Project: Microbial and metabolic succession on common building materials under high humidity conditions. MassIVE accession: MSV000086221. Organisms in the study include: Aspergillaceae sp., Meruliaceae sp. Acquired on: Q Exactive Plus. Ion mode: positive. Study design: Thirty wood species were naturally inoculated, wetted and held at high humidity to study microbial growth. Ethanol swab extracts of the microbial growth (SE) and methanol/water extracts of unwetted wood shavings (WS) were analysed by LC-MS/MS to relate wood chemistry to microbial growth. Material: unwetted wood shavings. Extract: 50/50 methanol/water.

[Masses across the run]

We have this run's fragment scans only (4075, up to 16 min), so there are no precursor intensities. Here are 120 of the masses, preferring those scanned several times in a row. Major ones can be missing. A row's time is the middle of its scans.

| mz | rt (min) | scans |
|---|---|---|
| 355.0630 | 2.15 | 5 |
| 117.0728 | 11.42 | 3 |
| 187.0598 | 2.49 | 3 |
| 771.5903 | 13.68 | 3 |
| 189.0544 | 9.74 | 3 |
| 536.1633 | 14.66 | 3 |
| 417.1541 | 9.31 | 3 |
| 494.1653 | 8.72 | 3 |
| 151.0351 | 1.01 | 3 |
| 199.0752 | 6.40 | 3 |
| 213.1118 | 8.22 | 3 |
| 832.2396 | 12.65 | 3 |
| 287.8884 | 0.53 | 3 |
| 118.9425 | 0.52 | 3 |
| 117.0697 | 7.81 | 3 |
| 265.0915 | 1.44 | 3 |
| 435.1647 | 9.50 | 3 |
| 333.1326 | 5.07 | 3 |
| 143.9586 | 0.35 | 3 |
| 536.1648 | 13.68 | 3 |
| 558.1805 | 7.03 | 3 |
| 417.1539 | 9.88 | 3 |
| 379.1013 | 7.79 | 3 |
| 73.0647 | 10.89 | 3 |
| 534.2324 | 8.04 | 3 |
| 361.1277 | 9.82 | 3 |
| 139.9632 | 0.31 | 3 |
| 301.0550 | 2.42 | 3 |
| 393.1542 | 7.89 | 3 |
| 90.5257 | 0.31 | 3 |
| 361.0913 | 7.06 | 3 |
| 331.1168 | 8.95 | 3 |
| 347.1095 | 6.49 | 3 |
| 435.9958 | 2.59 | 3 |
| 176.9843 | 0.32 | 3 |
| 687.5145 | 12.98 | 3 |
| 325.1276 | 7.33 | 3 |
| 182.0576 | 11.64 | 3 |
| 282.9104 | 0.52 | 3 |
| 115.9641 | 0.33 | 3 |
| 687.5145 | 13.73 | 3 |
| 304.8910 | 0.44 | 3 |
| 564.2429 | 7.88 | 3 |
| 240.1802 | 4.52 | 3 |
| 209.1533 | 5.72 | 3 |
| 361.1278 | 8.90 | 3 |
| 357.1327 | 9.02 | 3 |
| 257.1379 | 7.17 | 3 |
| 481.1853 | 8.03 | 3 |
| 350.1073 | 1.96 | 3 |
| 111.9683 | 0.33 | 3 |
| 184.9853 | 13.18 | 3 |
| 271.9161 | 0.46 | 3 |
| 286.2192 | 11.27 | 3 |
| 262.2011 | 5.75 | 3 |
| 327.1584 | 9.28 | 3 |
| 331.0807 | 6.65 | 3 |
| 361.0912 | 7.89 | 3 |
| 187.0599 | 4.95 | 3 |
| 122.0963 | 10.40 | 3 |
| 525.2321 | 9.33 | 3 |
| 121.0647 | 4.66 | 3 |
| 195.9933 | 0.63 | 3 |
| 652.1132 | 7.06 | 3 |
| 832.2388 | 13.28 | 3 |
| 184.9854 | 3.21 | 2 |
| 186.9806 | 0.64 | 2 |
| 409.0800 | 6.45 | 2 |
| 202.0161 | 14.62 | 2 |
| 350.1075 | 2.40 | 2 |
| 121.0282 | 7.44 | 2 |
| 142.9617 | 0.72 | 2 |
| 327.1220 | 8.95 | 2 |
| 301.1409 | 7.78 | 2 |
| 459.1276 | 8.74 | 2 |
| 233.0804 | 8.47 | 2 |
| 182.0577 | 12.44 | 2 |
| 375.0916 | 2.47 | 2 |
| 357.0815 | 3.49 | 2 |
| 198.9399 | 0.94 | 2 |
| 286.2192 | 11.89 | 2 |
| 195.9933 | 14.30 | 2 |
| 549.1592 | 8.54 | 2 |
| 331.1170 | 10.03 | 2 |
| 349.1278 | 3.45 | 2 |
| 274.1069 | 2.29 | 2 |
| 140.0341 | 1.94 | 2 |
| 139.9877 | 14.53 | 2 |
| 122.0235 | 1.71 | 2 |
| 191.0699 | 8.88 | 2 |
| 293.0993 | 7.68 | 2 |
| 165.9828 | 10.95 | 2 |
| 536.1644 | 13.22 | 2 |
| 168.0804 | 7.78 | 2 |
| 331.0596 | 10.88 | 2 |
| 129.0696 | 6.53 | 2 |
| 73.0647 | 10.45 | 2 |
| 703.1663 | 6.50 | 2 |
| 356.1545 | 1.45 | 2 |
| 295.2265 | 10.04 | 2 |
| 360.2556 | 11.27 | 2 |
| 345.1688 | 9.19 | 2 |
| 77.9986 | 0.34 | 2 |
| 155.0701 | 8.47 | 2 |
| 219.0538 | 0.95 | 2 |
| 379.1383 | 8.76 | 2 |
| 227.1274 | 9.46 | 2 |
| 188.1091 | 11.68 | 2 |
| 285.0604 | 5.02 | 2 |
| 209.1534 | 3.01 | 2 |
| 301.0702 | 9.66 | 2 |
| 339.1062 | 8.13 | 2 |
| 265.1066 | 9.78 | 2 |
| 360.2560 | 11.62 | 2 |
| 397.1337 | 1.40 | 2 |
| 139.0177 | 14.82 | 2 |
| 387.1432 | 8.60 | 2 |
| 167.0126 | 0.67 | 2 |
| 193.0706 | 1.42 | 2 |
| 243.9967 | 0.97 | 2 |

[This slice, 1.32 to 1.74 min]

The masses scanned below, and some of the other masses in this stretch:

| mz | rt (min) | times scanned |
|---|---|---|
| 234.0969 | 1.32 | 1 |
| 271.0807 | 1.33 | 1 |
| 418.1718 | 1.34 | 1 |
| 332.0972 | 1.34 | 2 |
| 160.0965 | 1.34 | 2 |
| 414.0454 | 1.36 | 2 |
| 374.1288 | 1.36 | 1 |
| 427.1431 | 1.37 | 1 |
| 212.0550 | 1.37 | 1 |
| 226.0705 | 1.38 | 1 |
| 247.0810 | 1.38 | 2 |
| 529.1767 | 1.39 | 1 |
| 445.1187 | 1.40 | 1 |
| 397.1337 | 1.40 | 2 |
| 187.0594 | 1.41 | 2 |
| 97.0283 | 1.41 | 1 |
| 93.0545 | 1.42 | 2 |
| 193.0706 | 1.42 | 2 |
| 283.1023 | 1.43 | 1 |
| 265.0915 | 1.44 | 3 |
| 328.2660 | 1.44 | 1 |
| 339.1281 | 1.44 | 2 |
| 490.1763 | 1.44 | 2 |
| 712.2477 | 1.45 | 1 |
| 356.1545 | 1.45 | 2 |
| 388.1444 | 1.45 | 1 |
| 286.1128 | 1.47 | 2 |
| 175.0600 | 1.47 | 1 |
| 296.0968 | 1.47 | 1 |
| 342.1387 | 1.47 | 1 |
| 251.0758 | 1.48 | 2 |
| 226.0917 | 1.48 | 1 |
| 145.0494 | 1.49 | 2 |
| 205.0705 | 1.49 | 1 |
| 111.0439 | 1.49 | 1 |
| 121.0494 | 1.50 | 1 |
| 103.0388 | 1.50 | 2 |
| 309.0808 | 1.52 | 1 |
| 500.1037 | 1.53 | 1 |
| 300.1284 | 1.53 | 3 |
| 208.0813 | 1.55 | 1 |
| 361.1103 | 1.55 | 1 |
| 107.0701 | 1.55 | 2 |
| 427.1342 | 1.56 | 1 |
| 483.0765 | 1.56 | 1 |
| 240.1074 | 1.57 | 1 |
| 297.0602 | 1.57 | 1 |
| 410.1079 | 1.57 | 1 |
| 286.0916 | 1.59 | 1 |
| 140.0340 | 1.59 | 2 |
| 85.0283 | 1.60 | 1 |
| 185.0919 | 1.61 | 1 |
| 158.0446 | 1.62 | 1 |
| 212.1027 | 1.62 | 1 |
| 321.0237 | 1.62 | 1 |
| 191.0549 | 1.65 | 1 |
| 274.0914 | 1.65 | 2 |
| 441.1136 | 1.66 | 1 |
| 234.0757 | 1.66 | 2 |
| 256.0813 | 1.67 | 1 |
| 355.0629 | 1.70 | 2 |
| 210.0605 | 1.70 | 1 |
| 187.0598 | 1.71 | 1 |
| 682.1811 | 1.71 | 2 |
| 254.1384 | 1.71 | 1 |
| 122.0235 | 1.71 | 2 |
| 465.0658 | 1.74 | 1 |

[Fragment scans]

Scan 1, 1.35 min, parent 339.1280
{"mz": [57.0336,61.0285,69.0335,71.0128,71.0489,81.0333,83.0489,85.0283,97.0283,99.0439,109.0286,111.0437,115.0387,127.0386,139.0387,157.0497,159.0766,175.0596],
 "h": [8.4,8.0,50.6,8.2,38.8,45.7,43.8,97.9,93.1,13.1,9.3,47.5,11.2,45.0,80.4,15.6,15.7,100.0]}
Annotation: C13H23O10+; most likely C13H22O10 as [M+H]+. No structure assigned. Confidence 0.75.

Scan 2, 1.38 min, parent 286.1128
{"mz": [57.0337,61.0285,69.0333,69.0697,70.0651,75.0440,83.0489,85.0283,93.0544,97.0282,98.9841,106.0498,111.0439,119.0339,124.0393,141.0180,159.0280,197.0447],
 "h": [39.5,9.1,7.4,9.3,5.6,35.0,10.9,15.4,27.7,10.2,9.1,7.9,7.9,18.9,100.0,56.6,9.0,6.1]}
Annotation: Ion formula C9H20NO9+; adduct and structure open. This scan alone may not settle the call. Confidence 0.98.

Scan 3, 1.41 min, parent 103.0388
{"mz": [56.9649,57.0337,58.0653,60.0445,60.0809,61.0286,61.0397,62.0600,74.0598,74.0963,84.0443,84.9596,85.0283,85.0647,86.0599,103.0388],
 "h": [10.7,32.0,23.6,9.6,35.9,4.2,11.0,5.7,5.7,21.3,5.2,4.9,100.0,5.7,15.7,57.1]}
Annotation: Losses from the precursor: H2O to 85.0283, CH2O2 to 57.0337. Best ion formula, uncertain: C4H7O3+. Confidence 0.70.

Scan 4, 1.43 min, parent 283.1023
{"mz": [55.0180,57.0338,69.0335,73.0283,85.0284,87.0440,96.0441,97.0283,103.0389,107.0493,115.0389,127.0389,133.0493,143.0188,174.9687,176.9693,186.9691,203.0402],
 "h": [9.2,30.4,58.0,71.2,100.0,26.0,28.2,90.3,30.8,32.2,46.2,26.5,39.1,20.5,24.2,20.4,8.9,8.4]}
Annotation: C10H19O9+; most likely C10H18O9 as [M+H]+. No structure assigned. Confidence 0.97.

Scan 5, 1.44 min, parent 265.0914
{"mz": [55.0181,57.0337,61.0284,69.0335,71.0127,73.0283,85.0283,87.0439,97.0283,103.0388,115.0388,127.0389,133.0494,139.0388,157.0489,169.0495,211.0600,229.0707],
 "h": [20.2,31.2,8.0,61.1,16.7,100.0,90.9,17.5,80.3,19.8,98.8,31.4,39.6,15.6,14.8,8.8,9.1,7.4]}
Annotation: Elutes with scan 4, and the two masses fit one molecule, C10H18O9, as [M+H]+ there and [M+H-H2O]+ here. The ion is then C10H17O8+.

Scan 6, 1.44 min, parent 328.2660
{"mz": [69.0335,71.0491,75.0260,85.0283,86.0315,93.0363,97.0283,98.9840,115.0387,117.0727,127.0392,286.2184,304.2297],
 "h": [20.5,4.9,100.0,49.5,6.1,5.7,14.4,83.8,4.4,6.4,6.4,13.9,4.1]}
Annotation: Losses from the precursor: C3H6 to 286.2184. By mass alone: 127.0392 C6H7O3+, 97.0283 C5H5O2+, 85.0283 C4H5O2+, 69.0335 C4H5O+. Formula: undetermined. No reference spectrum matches.

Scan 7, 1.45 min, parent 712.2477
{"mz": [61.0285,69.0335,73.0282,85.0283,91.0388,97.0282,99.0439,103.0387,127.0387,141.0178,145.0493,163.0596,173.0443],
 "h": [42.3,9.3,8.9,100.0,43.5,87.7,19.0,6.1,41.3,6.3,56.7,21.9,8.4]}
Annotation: Best ion formula, uncertain: C29H46NO17S+. Confidence 0.54.

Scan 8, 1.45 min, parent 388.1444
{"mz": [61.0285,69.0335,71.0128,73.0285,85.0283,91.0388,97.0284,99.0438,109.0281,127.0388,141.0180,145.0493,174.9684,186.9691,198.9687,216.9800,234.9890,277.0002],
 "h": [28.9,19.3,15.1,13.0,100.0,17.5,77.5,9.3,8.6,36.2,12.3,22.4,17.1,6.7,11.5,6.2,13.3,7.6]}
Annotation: Assigned product ions: 97.0284 C5H5O2+, 85.0283 C4H5O2+. C13H26NO12+; most likely C13H22O12 as [M+NH4]+. No structure assigned. Confidence 0.97.

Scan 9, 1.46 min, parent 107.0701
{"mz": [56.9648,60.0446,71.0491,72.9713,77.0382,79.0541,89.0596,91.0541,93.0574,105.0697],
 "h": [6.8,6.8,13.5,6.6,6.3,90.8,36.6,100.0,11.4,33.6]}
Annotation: Losses from the precursor: H2O to 89.0596, 2 H2O to 71.0491. Assigned product ions: 89.0596 C4H9O2+, 71.0491 C4H7O+. Ion formula C4H11O3+; adduct and structure open. Much of the strong signal is not assigned to this ion.

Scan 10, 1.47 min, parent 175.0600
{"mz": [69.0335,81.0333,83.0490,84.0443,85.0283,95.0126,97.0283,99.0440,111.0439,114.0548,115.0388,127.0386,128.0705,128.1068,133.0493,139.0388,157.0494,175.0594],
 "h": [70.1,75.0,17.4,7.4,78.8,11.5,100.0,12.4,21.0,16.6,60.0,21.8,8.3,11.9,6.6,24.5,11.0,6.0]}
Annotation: Ion formula C7H11O5+; adduct and structure open. This ion alone may not settle the call. Confidence 0.97.

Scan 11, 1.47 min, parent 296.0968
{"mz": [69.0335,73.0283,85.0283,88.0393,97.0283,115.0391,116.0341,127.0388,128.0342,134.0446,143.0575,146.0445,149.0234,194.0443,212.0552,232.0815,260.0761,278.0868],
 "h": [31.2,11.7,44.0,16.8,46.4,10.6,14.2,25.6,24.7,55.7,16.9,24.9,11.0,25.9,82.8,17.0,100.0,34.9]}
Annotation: C10H18NO9+; most likely C10H17NO9 as [M+H]+. No structure assigned. Confidence 0.97.
Chance of each structure for C10H17NO9 [M+H]+: O=C(O)CC(NCC(=O)C(O)C(O)C(O)CO)C(=O)O: 27%; O=C(O)CC(NCC1(O)OC(CO)C(O)C1O)C(=O)O: 6%; none of these: 67%

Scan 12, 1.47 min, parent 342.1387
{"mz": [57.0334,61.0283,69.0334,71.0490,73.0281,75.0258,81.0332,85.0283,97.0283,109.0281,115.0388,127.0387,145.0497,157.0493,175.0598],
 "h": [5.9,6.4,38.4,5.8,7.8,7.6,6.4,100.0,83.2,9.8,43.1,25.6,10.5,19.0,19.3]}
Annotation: Assigned ions: 97.0283 C5H5O2+, 85.0283 C4H5O2+. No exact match. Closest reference: Palatinose, OCC1OC(OCC2OC(O)(CO)C(O)C2O)C(O)C(O)C1O ([M+NH4]+ 360.1500), shifted by -18.0106 (-H2O). Ion formula C12H24NO10+. The link is tentative.

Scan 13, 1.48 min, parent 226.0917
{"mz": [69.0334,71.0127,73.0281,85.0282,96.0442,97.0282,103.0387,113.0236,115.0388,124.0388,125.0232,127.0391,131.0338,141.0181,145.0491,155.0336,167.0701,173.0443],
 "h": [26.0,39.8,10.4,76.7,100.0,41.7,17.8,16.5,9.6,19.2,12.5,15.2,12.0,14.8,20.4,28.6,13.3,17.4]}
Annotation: Ion formula C7H16NO7+; adduct and structure open. Confidence 0.98.

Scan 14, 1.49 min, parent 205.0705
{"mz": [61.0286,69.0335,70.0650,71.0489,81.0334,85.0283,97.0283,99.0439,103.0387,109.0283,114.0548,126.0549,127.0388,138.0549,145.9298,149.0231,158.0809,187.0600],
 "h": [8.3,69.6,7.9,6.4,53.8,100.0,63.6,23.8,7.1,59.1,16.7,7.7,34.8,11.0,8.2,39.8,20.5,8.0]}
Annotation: Ion formula C8H13O6+; adduct and structure open. Confidence 1.00.

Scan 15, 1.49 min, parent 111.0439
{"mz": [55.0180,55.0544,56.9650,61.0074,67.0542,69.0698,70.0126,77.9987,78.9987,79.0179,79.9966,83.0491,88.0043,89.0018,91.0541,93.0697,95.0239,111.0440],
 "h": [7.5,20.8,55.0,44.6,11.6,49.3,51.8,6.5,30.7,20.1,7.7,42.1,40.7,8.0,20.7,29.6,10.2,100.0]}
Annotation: Losses from the precursor: CO to 83.0491, CH4O to 79.0179, CO2 to 67.0542. Assigned product ions: 83.0491 C5H7O+, 55.0544 C4H7+. C6H7O2+; most likely C6H6O2 as [M+H]+. No structure assigned.

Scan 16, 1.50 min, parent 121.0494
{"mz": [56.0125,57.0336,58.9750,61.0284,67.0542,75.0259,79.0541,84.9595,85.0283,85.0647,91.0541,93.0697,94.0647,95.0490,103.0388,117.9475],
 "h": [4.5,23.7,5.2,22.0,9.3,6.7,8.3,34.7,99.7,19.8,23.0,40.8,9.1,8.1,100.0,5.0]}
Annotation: Assigned product ions: 103.0388 C4H7O3+, 85.0283 C4H5O2+, 61.0284 C2H5O2+, 57.0336 C3H5O+. C4H9O4+; most likely C4H8O4 as [M+H]+. No structure assigned. Confidence 0.97.
Chance of each structure for C4H8O4 [M+H]+: 3,3-dihydroxybutanoic acid, CC(O)(O)CC(=O)O: 17%; Erythrulose, O=C(CO)C(O)CO: 12%; Glycolaldehyde dimer, OC1COC(O)CO1: 9%; none of these: 62%

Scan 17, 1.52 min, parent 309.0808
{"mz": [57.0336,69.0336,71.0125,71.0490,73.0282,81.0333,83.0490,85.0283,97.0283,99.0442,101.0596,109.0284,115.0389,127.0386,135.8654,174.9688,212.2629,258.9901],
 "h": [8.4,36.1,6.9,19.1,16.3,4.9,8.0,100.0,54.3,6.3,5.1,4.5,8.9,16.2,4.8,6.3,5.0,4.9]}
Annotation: Best ion formula, uncertain: C11H17O10+. Confidence 0.67.

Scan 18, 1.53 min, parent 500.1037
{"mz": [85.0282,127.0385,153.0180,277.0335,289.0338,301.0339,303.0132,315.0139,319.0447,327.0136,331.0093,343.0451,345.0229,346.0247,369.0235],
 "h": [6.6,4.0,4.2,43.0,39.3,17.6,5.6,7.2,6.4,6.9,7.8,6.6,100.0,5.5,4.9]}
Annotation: C20H22NO14+; most likely C20H18O14 as [M+NH4]+. No structure assigned. Much of the strong signal is not assigned to this ion.

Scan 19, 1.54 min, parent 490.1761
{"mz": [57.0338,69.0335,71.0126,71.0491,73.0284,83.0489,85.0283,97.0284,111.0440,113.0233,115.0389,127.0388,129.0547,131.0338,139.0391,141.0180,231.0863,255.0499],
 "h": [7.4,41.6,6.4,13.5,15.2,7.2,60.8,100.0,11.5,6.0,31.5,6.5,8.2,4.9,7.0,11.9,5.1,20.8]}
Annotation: Assigned ions: 115.0389 C5H7O3+, 97.0284 C5H5O2+, 85.0283 C4H5O2+, 69.0335 C4H5O+. [M+NH4]+ of C17H28O15; a weak lead is CC1OC(OC2C(OC3C(O)OC(C(=O)O)C(O)C3O)OCC(O)C2O)C(O)C(O)C1O or something close to it. Confidence 0.51. Class: Organooxygen compounds.
Chance of each structure for C17H28O15 [M+NH4]+: CC1OC(OC2C(OC3C(C(=O)O)OC(O)C(O)C3O)OCC(O)C2O)C(O)C(O)C1O: 7%; CC1OC(OC2C(OC3C(O)OC(C(=O)O)C(O)C3O)OCC(O)C2O)C(O)C(O)C1O: 7%; CC1OC(OC2C(OC3C(O)C(O)OC(C(=O)O)C3O)OCC(O)C2O)C(O)C(O)C1O: 6%; none of these: 80%

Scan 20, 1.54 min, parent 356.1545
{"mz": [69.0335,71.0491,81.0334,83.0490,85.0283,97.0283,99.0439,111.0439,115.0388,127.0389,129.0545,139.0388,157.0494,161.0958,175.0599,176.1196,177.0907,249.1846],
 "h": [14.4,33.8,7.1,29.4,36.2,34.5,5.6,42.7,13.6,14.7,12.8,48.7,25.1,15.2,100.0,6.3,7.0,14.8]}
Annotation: Appears at about the same time as scan 1, and the two masses fit one molecule, C13H22O10, as [M+H]+ there and [M+NH4]+ here. That would make the ion C13H26NO10+.

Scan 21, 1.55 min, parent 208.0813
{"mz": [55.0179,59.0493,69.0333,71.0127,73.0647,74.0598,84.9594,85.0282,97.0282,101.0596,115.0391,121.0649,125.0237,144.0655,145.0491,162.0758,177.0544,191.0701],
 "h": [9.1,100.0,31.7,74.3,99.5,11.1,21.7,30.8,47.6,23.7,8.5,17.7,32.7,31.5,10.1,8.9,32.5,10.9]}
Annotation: Assigned product ions: 73.0647 C4H9O+, 71.0127 C3H3O2+, 59.0493 C3H7O+. Ion formula C7H14NO6+; adduct and structure open. Confidence 1.00.

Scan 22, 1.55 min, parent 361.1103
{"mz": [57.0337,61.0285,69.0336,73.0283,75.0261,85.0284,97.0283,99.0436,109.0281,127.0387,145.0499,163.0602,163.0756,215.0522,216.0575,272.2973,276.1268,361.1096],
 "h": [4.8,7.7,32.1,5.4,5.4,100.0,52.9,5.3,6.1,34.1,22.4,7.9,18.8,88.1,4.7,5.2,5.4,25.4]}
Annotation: C13H22NaO10+; most likely C13H22O10 as [M+Na]+. No structure assigned. This ion alone may not settle the call. Confidence 0.92.

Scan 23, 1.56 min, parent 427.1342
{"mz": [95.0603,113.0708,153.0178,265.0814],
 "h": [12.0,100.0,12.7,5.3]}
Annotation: By mass alone: 113.0708 C5H9N2O+, 95.0603 C5H7N2+. Formula candidates: C18H23N2O10+ 0.89. If right, neutral C18H22N2O10, [M+H]+. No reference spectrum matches.

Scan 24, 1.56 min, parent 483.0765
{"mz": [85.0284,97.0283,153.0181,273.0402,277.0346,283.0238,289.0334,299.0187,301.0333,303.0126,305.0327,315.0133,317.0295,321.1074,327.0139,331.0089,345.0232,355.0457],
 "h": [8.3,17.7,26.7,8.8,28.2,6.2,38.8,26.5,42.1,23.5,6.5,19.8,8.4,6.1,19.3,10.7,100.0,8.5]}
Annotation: Appears at about the same time as scan 18, and the two masses fit one molecule, C20H18O14, as [M+NH4]+ there and [M+H]+ here. The ion is then C20H19O14+.

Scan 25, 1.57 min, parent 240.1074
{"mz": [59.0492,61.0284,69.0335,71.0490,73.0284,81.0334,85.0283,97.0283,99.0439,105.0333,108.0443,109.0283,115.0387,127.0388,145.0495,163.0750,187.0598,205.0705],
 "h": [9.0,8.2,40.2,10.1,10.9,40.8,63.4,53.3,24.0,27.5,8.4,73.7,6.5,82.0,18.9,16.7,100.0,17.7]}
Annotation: C8H18NO7+; most likely C8H14O7 as [M+NH4]+. No structure assigned. Confidence 0.99.

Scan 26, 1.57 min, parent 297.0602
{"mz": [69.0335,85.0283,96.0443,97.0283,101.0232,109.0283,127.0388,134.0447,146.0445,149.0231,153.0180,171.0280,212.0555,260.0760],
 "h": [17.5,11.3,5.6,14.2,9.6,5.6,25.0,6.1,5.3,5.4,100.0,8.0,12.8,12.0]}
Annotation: Peaks explained: 153.0180 C7H5O4+, 127.0388 C6H7O3+. Ion formula C13H13O8+; adduct and structure open. Confidence 1.00.

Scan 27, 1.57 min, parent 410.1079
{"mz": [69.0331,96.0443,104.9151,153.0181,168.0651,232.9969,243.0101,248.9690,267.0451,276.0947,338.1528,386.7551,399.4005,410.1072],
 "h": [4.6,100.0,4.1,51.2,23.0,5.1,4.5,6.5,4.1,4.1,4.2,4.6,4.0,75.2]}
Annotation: By mass alone: 168.0651 C8H10NO3+, 96.0443 C5H6NO+. Formula: undetermined. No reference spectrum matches.

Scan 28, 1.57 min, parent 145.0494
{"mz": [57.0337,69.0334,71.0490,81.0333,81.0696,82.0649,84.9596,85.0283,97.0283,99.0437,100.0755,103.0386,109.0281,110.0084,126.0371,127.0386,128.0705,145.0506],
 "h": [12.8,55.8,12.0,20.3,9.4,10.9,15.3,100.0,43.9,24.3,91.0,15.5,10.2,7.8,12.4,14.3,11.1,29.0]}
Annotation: Ion formula C6H9O4+; adduct and structure open. Confidence 1.00.

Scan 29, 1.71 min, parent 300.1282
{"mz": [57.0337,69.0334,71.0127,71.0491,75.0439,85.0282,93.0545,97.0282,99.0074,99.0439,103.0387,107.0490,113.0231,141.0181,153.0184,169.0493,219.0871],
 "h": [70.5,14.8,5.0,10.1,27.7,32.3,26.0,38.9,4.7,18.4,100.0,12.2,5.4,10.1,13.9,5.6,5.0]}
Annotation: Assigned ions: 103.0387 C4H7O3+, 97.0282 C5H5O2+, 57.0337 C3H5O+. C10H22NO9+; most likely C10H18O9 as [M+NH4]+. No structure assigned. Confidence 0.96.

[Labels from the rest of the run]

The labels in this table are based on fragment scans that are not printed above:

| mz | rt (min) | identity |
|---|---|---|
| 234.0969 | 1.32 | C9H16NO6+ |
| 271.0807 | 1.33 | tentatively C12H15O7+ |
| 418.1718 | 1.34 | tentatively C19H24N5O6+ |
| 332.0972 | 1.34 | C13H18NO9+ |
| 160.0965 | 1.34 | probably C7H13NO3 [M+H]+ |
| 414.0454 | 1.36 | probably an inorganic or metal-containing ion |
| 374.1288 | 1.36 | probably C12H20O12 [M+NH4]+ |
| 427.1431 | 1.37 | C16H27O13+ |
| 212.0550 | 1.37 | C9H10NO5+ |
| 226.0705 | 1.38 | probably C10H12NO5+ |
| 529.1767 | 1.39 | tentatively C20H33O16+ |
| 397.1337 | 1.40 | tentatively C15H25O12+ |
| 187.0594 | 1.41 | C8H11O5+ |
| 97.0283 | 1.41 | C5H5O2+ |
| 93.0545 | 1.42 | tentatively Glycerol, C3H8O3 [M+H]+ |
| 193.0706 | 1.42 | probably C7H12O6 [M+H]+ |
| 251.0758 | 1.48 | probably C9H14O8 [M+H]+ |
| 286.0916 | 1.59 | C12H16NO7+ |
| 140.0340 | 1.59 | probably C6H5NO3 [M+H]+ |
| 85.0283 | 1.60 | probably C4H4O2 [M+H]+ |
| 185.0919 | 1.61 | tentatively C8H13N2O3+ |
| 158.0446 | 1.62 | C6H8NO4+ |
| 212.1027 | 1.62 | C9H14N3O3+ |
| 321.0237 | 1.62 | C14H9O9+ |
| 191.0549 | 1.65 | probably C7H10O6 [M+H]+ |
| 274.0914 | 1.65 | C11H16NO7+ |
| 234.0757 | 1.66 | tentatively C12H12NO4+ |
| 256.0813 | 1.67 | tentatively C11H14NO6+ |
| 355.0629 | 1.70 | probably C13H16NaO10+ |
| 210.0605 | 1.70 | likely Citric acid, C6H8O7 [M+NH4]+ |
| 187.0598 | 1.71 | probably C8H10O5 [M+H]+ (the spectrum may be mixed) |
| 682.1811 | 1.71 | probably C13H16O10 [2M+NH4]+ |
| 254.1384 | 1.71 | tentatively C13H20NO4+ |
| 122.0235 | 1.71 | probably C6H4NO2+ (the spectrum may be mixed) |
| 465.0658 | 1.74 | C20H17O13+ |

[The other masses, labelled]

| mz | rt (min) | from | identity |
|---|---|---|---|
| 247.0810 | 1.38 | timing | probably [M+H-2H2O]+ of the molecule that gives 283.1023 (C10H18O9) |
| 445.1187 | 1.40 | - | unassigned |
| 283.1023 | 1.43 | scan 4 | probably C10H18O9 [M+H]+ |
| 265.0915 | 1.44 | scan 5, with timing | probably [M+H-H2O]+ of the molecule that gives 283.1023 (C10H18O9) |
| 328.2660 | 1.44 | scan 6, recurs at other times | unassigned (perhaps background, or a peak's tail) |
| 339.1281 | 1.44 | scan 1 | probably C13H22O10 [M+H]+ |
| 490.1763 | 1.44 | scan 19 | tentatively CC1OC(OC2C(OC3C(O)OC(C(=O)O)C(O)C3O)OCC(O)C2O)C(O)C(O)C1O or an isomer, C17H28O15 [M+NH4]+ |
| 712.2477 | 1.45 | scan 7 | tentatively C29H46NO17S+ |
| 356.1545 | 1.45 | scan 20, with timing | probably [M+NH4]+ of the molecule that gives 339.1281 (C13H22O10) |
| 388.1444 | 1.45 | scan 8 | probably C13H22O12 [M+NH4]+ |
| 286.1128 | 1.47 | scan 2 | probably C9H20NO9+ |
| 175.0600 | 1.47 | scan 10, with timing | probably [M+H-H2O]+ of the molecule that gives 193.0706 (C7H12O6) |
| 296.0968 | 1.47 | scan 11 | probably C10H17NO9 [M+H]+ |
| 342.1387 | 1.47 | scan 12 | C12H24NO10+ |
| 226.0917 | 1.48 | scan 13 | C7H16NO7+ |
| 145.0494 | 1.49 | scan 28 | C6H9O4+ |
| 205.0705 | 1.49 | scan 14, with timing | probably [M+H-H2O]+ of the molecule that gives 240.1074 (C8H14O7) |
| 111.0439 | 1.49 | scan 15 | probably C6H6O2 [M+H]+ |
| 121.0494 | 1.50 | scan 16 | probably C4H8O4 [M+H]+ |
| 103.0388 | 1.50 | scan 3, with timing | probably [M+H-H2O]+ of the molecule that gives 121.0494 (C4H8O4) |
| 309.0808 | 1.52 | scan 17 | tentatively C11H17O10+ |
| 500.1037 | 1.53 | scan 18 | probably C20H18O14 [M+NH4]+ (the spectrum may be mixed) |
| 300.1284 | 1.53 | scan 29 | probably C10H18O9 [M+NH4]+ |
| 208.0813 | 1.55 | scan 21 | C7H14NO6+ |
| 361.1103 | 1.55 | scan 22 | probably C13H22O10 [M+Na]+ |
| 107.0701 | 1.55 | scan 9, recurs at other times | probably C4H11O3+ (the spectrum may be mixed) (perhaps background, or a peak's tail) |
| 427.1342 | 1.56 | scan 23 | unassigned |
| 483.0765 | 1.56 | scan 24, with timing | probably [M+H]+ of the molecule that gives 500.1037 (C20H18O14) |
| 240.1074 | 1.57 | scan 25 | probably C8H14O7 [M+NH4]+ |
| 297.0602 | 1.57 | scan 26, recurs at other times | C13H13O8+ (perhaps background, or a peak's tail) |
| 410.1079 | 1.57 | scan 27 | unassigned |
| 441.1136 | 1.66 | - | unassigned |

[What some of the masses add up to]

- At 1.42 min, 2 masses probably come from one molecule, C7H12O6: 193.0706 [M+H]+ and 175.0600 [M+H-H2O]+.
- At 1.43 min, 3 masses probably come from one molecule, C10H18O9: 283.1023 [M+H]+, 265.0915 [M+H-H2O]+ and 247.0810 [M+H-2H2O]+.
- At 1.44 min, 2 masses probably come from one molecule, C13H22O10: 339.1281 [M+H]+ and 356.1545 [M+NH4]+.
- At 1.50 min, 2 masses probably come from one molecule, C4H8O4: 121.0494 [M+H]+ and 103.0388 [M+H-H2O]+.
- At 1.53 min, 2 masses probably come from one molecule, C20H18O14: 500.1037 [M+NH4]+ and 483.0765 [M+H]+.
- At 1.57 min, 2 masses probably come from one molecule, C8H14O7: 240.1074 [M+NH4]+ and 205.0705 [M+H-H2O]+.